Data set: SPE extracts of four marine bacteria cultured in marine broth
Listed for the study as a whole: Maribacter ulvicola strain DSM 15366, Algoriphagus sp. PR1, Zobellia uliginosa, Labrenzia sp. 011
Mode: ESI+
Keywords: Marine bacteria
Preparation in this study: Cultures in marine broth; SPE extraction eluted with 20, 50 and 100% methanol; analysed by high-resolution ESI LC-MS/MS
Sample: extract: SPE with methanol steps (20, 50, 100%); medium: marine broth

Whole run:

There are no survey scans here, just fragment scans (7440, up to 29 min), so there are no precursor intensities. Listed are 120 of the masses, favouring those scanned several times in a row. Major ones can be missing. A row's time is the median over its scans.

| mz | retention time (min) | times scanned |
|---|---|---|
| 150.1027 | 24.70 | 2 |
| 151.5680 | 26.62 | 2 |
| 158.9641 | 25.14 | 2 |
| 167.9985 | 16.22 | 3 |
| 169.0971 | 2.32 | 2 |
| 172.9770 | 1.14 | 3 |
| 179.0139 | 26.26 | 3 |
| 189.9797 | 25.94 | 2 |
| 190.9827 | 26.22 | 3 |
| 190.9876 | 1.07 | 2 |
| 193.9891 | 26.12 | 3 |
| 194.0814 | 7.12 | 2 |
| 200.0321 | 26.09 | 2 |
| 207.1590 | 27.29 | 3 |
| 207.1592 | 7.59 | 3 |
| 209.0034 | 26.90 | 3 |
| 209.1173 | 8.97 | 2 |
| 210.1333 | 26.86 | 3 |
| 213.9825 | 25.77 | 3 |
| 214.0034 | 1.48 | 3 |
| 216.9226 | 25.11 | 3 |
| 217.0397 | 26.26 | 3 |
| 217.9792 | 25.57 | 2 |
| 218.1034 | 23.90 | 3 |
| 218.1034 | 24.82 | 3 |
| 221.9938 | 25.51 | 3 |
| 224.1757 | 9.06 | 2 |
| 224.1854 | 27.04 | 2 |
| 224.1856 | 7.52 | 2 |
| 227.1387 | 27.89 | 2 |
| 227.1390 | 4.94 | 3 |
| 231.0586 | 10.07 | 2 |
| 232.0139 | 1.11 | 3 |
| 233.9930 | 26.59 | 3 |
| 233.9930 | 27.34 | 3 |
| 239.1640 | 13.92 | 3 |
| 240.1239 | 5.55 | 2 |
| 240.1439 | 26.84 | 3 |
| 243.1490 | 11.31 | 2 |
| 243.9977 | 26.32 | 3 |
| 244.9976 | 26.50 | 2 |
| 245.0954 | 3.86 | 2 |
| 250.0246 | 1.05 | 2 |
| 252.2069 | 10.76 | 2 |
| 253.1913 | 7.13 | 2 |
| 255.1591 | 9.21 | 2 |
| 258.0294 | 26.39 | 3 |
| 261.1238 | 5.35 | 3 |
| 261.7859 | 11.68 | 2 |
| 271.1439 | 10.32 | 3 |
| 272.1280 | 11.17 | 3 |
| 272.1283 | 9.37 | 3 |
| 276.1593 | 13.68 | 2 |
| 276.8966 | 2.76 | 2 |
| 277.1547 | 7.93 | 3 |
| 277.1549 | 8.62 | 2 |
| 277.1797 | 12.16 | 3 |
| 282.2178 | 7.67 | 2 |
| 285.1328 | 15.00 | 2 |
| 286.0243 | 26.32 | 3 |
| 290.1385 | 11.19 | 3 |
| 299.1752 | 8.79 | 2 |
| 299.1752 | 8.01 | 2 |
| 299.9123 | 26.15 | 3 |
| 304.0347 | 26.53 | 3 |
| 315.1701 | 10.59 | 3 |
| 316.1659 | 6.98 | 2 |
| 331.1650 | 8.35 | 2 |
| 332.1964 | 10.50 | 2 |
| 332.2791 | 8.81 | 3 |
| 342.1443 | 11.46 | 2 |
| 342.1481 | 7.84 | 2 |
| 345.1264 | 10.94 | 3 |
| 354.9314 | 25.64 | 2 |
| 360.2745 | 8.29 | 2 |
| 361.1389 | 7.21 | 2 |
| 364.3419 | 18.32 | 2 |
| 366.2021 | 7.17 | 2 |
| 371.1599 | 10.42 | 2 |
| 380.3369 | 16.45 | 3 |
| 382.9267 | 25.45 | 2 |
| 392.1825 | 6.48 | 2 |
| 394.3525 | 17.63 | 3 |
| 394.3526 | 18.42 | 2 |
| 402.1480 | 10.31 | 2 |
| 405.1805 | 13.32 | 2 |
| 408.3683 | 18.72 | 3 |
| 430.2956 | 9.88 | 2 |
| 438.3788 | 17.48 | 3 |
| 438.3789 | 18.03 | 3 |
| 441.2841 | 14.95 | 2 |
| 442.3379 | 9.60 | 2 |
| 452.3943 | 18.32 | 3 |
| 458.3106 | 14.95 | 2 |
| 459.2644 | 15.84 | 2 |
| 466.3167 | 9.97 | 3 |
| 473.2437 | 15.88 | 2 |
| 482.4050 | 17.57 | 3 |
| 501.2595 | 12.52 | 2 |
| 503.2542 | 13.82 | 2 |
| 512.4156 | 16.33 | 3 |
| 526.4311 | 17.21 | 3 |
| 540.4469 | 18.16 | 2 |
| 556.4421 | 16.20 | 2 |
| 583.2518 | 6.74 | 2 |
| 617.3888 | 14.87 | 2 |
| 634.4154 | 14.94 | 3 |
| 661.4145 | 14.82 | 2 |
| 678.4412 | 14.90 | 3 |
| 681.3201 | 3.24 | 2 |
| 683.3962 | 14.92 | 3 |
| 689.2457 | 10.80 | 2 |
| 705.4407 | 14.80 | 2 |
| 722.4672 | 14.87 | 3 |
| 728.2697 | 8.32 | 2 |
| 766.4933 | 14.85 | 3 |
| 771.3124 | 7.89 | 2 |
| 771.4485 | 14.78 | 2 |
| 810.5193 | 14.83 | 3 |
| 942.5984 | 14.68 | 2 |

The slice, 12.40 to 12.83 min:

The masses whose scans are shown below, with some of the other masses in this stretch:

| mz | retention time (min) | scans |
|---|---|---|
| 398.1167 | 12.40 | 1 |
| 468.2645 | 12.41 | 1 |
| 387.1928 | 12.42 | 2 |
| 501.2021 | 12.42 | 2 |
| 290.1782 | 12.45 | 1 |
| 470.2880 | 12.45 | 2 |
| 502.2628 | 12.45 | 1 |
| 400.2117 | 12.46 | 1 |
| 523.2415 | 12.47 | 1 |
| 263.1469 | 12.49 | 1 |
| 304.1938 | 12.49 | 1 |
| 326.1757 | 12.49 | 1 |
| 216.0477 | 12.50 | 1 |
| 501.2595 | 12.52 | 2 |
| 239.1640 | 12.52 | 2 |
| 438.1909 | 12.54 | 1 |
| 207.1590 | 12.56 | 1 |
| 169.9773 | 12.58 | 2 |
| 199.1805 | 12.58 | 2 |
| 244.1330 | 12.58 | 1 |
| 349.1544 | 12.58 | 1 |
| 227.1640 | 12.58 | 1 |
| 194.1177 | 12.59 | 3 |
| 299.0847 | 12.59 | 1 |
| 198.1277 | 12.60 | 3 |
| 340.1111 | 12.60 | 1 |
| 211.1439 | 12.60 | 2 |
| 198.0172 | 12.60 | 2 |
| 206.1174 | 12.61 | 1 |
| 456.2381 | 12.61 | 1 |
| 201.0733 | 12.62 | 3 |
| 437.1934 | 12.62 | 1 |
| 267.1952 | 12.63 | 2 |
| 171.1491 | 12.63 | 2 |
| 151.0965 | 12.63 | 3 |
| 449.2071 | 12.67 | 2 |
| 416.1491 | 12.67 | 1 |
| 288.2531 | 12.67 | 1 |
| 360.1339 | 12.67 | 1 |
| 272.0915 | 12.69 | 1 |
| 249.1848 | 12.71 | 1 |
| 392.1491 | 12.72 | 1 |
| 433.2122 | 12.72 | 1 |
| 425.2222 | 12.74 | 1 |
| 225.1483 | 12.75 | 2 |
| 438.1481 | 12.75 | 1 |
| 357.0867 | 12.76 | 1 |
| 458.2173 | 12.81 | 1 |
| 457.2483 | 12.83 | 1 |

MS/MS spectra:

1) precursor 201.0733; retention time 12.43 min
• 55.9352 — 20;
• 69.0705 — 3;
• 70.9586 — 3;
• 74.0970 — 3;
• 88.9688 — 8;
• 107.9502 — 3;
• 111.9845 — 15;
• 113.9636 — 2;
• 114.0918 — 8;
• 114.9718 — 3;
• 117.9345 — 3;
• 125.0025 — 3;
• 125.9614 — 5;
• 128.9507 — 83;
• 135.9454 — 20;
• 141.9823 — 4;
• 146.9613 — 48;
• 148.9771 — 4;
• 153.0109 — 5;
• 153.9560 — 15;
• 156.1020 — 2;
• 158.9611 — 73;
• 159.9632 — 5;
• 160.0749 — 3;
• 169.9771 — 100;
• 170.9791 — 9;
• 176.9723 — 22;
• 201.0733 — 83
Likely inorganic or metal-containing ion. Estimated probability 0.80.

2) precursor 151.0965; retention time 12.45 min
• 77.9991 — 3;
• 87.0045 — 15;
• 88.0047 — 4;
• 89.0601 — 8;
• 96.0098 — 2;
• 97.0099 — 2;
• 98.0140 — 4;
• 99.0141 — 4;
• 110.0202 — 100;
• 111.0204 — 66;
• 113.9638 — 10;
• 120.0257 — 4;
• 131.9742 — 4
Best ion formula, uncertain: C6H15O4+. Much of the strong signal is not assigned to this ion.

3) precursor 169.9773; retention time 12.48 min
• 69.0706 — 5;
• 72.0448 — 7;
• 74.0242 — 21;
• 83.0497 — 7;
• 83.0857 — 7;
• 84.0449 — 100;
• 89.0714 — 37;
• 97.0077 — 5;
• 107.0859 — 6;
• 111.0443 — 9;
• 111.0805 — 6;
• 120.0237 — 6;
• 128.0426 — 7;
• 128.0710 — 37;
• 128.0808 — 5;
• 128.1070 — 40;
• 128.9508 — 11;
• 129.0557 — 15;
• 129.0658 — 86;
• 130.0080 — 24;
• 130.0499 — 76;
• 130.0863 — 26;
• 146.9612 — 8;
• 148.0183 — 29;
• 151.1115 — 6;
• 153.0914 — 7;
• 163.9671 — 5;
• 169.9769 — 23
Fragments with one fitting formula: 74.0242 C2H4NO2+. No confident formula. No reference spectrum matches.

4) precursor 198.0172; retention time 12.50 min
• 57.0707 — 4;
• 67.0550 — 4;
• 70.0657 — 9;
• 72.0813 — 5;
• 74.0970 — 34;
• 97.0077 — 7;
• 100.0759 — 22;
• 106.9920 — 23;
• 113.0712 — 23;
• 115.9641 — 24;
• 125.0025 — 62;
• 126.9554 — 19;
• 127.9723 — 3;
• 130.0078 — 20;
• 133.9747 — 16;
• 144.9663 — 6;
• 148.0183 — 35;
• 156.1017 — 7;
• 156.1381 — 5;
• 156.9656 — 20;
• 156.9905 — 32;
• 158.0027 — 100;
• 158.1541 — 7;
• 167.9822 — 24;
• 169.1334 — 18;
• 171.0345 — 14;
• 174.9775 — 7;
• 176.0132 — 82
No confident formula. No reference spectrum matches.

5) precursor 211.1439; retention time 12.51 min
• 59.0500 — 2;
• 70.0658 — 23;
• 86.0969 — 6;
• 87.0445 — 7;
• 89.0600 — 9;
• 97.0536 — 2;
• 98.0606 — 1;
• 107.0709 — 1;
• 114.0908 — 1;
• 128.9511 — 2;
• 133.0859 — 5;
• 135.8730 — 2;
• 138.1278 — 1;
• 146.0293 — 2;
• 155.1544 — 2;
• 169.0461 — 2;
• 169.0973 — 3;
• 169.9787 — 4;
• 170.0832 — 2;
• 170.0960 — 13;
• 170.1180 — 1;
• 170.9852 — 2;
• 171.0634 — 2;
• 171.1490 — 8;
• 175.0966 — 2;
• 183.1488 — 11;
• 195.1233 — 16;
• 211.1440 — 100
[M+H]+ of C11H18N2O2; a weak lead is Cyclo(proline-leucine), CC(C)CC1NC(=O)C2CCCN2C1=O or something close to it. Estimated probability 0.64. Likely class: Carboxylic acids and derivatives.
Possible structures for C11H18N2O2 [M+H]+ (probability): Cyclo(proline-leucine), CC(C)CC1NC(=O)C2CCCN2C1=O: 0.47 | CC(C)C1CC(=O)N2CCCC2C(=O)N1: 0.04 | other: 0.49
Peak assignments: 211.1440 C11H19N2O2+ precursor | 183.1488 C10H19N2O+ (loss of CO) | 170.1180 C9H16NO2+ (loss of C2H3N) | 169.0973 C8H13N2O2+ (loss of C3H6) | 155.1544 C9H19N2+ (loss of C2O2) | 138.1278 C9H16N+ (loss of C2H3NO2) | 114.0908 C6H12NO+ (loss of C5H7NO) | 98.0606 C5H8NO+ | 87.0445 C4H7O2+ | 86.0969 C5H12N+ | 70.0658 C4H8N+ | 59.0500 C3H7O+

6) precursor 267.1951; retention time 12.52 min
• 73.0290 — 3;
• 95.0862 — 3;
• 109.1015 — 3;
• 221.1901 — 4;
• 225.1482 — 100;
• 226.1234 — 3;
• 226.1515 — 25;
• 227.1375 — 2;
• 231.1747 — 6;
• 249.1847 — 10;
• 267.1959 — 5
Composition C16H27O3+; not identified further. Estimated probability 0.97.
Peak assignments: 267.1959 C16H27O3+ precursor | 249.1847 C16H25O2+ (loss of H2O) | 231.1747 C16H23O+ (loss of 2 H2O) | 225.1482 C13H21O3+ (loss of C3H6)

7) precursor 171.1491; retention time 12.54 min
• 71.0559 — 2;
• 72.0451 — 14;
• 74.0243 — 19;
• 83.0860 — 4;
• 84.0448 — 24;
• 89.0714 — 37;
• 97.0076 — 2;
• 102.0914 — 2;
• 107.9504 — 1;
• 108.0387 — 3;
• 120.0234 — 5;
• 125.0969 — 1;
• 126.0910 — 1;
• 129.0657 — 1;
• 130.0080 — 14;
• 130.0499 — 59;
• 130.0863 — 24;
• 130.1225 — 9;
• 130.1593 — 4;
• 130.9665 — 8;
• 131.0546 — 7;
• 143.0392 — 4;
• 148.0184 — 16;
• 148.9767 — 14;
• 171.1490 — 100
Best ion formula, uncertain: C9H19N2O+. Possibly formed in the source.

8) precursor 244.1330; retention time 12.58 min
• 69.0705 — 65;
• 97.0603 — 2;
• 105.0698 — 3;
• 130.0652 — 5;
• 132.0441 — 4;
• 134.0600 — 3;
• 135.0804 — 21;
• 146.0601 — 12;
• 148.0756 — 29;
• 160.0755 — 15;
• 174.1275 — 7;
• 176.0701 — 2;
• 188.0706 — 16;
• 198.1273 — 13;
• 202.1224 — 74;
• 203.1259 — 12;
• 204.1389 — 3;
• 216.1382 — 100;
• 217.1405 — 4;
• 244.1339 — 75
Composition C15H18NO2+; not identified further. Estimated probability 1.00.
Peak assignments: 244.1339 C15H18NO2+ precursor | 216.1382 C14H18NO+ (loss of CO) | 202.1224 C13H16NO+ (loss of C2H2O) | 198.1273 C14H16N+ (loss of CH2O2) | 188.0706 C11H10NO2+ (loss of C4H8) | 174.1275 C12H16N+ (loss of C3H2O2) | 160.0755 C10H10NO+ (loss of C5H8O) | 148.0756 C9H10NO+ (loss of C6H8O) | 146.0601 C9H8NO+ (loss of C6H10O) | 135.0804 C9H11O+ | 130.0652 C9H8N+ | 69.0705 C5H9+

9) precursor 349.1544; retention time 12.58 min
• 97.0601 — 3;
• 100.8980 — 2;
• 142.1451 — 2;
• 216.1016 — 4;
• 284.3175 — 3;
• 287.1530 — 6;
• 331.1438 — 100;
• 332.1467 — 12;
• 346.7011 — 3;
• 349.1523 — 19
C21H21N2O3+; most likely C21H20N2O3 as [M+H]+. No structure assigned. Estimated probability 0.71.
Peak assignments: 349.1523 C21H21N2O3+ precursor | 331.1438 C21H19N2O2+ (loss of H2O) | 287.1530 C20H19N2+ (loss of CH2O3)

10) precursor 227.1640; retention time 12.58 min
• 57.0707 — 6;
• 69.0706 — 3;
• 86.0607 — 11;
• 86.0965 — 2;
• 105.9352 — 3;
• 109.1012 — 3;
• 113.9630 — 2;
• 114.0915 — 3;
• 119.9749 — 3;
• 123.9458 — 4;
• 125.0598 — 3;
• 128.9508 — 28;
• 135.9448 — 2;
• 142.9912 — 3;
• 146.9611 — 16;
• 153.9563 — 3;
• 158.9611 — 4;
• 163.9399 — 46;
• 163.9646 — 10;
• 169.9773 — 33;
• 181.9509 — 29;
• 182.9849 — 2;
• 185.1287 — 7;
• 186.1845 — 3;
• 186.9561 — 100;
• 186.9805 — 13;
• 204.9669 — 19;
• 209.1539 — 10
Best ion formula, uncertain: C13H23O3+. Much of the strong signal is not assigned to this ion.

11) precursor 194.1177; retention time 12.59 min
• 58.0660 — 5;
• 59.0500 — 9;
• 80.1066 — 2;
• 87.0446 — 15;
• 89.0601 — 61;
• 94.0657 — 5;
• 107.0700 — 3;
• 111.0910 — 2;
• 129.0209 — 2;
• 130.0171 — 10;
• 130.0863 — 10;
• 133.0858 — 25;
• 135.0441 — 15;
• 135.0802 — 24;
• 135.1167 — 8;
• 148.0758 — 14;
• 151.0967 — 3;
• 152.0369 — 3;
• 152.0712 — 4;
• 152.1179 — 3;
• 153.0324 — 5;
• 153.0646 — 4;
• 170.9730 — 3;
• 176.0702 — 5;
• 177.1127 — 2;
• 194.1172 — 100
C11H16NO2+; most likely C11H15NO2 as [M+H]+. No structure assigned. Estimated probability 0.74.
Peak assignments: 194.1172 C11H16NO2+ precursor | 152.0712 C8H10NO2+ (loss of C3H6) | 148.0758 C9H10NO+ (loss of C2H6O) | 135.1167 C10H15+ (loss of CHNO2) | 135.0802 C9H11O+ (loss of C2H5NO) | 135.0441 C8H7O2+ (loss of C3H9N) | 130.0863 C6H12NO2+ (loss of C5H4) | 94.0657 C6H8N+ | 87.0446 C4H7O2+ | 59.0500 C3H7O+ | 58.0660 C3H8N+

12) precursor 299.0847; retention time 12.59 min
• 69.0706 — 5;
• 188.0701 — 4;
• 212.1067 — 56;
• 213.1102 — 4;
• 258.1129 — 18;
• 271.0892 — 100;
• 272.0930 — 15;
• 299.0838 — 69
Mass differences fit CO to 271.0892. Formula candidates: C16H15N2O2S+ 0.59. The first would be C16H14N2O2S as [M+H]+. If C16H15N2O2S+: assigned ions: 271.0892 C15H15N2OS+, 212.1067 C14H14NO+, 69.0706 C5H9+. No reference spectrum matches.

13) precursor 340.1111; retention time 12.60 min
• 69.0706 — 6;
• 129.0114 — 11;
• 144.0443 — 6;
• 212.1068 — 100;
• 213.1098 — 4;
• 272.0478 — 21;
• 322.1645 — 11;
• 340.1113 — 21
Mass differences fit C5H8 to 272.0478. Formula candidates: C18H18N3O2S+ 0.87. The first would be C18H17N3O2S as [M+H]+. If C18H18N3O2S+: assigned product ions: 272.0478 C13H10N3O2S+, 212.1068 C14H14NO+, 144.0443 C9H6NO+, 129.0114 C4H5N2OS+, 69.0706 C5H9+. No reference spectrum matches.

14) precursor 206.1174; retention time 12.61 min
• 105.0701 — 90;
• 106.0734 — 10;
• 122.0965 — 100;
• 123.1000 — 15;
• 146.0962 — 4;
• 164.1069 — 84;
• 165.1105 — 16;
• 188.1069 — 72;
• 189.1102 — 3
C12H16NO2+; most likely C12H15NO2 as [M+H]+. No structure assigned. Estimated probability 0.99.
Peak assignments: 188.1069 C12H14NO+ (loss of H2O) | 164.1069 C10H14NO+ (loss of C2H2O) | 122.0965 C8H12N+ (loss of C4H4O2) | 105.0701 C8H9+

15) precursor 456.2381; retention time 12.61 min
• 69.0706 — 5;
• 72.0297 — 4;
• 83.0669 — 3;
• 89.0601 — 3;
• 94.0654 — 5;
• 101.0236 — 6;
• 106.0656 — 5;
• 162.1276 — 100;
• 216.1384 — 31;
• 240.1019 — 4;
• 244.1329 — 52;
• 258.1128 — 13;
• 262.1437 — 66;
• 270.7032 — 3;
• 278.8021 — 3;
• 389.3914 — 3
Best ion formula, uncertain: C26H34NO6+. Estimated probability 0.81.
Peak assignments: 262.1437 C15H20NO3+ | 258.1128 C15H16NO3+ | 244.1329 C15H18NO2+ | 240.1019 C15H14NO2+ | 216.1384 C14H18NO+ | 162.1276 C11H16N+ | 106.0656 C7H8N+ | 101.0236 C4H5O3+ | 94.0654 C6H8N+ | 69.0706 C5H9+

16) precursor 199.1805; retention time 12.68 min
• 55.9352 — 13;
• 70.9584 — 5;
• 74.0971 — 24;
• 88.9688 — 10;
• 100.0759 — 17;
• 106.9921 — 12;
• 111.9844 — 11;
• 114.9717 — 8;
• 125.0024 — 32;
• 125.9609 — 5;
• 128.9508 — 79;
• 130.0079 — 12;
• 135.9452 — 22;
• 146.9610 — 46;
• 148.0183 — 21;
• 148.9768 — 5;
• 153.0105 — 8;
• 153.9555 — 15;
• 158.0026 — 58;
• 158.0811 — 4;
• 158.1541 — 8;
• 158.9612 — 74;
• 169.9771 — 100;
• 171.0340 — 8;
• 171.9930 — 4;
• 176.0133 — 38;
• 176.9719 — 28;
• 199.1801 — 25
Best ion formula, uncertain: C11H23N2O+. The call may need more than this one scan. Much of the strong signal is not assigned to this ion.

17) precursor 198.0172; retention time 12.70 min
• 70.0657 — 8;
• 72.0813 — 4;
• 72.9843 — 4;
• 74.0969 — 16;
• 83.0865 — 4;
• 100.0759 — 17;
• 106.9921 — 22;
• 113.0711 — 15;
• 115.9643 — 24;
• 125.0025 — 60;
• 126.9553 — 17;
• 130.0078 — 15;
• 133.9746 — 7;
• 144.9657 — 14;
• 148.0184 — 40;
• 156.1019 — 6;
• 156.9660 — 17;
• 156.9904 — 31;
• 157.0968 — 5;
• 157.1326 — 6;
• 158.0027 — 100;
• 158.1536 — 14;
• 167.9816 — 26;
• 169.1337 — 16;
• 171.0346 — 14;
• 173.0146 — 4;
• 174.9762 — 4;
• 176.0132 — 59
No confident formula. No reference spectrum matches.

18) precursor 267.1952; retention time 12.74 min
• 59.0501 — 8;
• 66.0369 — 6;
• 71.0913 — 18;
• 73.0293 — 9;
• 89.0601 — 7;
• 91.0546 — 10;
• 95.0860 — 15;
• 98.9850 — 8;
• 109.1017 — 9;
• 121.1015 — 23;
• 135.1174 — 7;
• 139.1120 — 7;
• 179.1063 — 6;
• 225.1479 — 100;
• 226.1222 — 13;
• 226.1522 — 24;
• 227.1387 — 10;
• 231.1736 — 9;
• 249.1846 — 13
Composition C16H27O3+; not identified further. Estimated probability 0.97.
Peak assignments: 249.1846 C16H25O2+ (loss of H2O) | 231.1736 C16H23O+ (loss of 2 H2O) | 225.1479 C13H21O3+ (loss of C3H6) | 179.1063 C11H15O2+ (loss of C5H12O) | 139.1120 C9H15O+ | 135.1174 C10H15+ | 121.1015 C9H13+ | 109.1017 C8H13+ | 95.0860 C7H11+ | 91.0546 C7H7+ | 73.0293 C3H5O2+ | 59.0501 C3H7O+

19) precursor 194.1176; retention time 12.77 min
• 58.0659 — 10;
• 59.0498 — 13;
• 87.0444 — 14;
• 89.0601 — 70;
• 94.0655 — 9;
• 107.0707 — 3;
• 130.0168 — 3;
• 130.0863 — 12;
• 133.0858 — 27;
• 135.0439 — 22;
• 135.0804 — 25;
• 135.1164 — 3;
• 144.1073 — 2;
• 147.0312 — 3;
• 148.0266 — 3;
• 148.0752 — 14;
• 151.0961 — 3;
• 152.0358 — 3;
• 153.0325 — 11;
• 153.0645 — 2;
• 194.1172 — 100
C11H16NO2+; most likely C11H15NO2 as [M+H]+. No structure assigned. Estimated probability 0.80.
Peak assignments: 194.1172 C11H16NO2+ precursor | 148.0752 C9H10NO+ (loss of C2H6O) | 135.0804 C9H11O+ (loss of C2H5NO) | 135.0439 C8H7O2+ (loss of C3H9N) | 130.0863 C6H12NO2+ (loss of C5H4) | 94.0655 C6H8N+ | 87.0444 C4H7O2+ | 59.0498 C3H7O+ | 58.0659 C3H8N+

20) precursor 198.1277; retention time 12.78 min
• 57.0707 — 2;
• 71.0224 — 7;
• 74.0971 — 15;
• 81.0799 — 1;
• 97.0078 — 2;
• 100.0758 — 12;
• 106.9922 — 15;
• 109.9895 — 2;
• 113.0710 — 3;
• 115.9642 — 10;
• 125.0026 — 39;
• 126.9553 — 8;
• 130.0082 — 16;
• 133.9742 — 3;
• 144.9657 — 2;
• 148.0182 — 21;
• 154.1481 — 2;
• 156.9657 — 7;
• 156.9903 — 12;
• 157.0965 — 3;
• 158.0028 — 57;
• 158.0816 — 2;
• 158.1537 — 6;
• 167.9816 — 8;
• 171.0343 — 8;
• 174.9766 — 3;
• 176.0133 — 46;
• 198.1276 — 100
Fragments with one fitting formula: 74.0971 C4H12N+. No confident formula. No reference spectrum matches.

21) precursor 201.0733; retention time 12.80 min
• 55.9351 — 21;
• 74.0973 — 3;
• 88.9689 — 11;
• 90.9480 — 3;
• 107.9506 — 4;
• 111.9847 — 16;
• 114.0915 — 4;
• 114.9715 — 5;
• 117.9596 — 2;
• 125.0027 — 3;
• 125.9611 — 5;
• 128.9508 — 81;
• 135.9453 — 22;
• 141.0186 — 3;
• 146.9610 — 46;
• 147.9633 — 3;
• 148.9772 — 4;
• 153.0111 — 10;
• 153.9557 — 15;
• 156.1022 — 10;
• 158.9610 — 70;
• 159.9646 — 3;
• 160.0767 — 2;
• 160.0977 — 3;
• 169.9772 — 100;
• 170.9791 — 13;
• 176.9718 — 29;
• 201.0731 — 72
Likely inorganic or metal-containing ion. Estimated probability 0.80.

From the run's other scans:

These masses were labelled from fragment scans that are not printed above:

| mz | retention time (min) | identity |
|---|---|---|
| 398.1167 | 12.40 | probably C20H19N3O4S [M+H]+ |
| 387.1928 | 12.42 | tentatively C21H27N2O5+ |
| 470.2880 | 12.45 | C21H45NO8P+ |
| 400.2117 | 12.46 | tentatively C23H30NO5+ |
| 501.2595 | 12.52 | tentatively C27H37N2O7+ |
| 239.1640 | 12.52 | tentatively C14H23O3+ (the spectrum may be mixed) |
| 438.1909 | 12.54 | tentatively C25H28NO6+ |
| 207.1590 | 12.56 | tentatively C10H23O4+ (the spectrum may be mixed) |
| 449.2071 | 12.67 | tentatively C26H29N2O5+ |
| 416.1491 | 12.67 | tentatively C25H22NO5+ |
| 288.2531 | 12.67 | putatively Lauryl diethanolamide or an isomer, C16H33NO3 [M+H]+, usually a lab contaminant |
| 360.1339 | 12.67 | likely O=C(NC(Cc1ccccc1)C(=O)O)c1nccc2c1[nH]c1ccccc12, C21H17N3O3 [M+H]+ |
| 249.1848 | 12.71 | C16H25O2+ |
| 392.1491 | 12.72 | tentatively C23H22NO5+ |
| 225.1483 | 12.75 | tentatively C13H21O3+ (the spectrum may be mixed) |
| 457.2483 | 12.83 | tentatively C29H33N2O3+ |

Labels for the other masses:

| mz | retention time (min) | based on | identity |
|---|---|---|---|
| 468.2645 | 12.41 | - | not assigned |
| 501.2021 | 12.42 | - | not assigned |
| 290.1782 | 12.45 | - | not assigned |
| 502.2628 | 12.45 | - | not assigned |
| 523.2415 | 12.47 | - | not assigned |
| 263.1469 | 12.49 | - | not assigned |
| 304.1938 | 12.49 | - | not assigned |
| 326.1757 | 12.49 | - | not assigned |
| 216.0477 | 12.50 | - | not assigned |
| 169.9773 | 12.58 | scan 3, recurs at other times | not assigned (perhaps background, or a peak's tail) |
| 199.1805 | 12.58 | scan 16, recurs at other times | tentatively C11H23N2O+ (the spectrum may be mixed) (perhaps background, or a peak's tail) |
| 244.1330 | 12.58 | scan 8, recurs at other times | C15H18NO2+ (perhaps background, or a peak's tail) |
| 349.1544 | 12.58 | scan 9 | probably C21H20N2O3 [M+H]+ |
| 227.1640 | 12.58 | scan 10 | tentatively C13H23O3+ (the spectrum may be mixed) |
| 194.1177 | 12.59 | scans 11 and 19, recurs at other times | probably C11H15NO2 [M+H]+ (perhaps background, or a peak's tail) |
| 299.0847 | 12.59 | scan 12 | not assigned |
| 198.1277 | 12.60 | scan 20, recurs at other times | not assigned (perhaps background, or a peak's tail) |
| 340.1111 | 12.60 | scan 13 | not assigned |
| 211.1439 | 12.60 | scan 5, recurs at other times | tentatively Cyclo(proline-leucine) or an isomer, C11H18N2O2 [M+H]+ (perhaps background, or a peak's tail) |
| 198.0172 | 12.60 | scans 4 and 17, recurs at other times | not assigned (perhaps background, or a peak's tail) |
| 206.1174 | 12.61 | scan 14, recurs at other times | probably C12H15NO2 [M+H]+ (perhaps background, or a peak's tail) |
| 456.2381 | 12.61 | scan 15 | tentatively C26H34NO6+ |
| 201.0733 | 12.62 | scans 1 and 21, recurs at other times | probably an inorganic or metal-containing ion (perhaps background, or a peak's tail) |
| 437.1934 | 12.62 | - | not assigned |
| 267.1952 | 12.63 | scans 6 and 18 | C16H27O3+ |
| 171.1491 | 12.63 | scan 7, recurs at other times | tentatively C9H19N2O+ (perhaps background, or a peak's tail) |
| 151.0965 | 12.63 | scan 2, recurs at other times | tentatively C6H15O4+ (the spectrum may be mixed) (perhaps background, or a peak's tail) |
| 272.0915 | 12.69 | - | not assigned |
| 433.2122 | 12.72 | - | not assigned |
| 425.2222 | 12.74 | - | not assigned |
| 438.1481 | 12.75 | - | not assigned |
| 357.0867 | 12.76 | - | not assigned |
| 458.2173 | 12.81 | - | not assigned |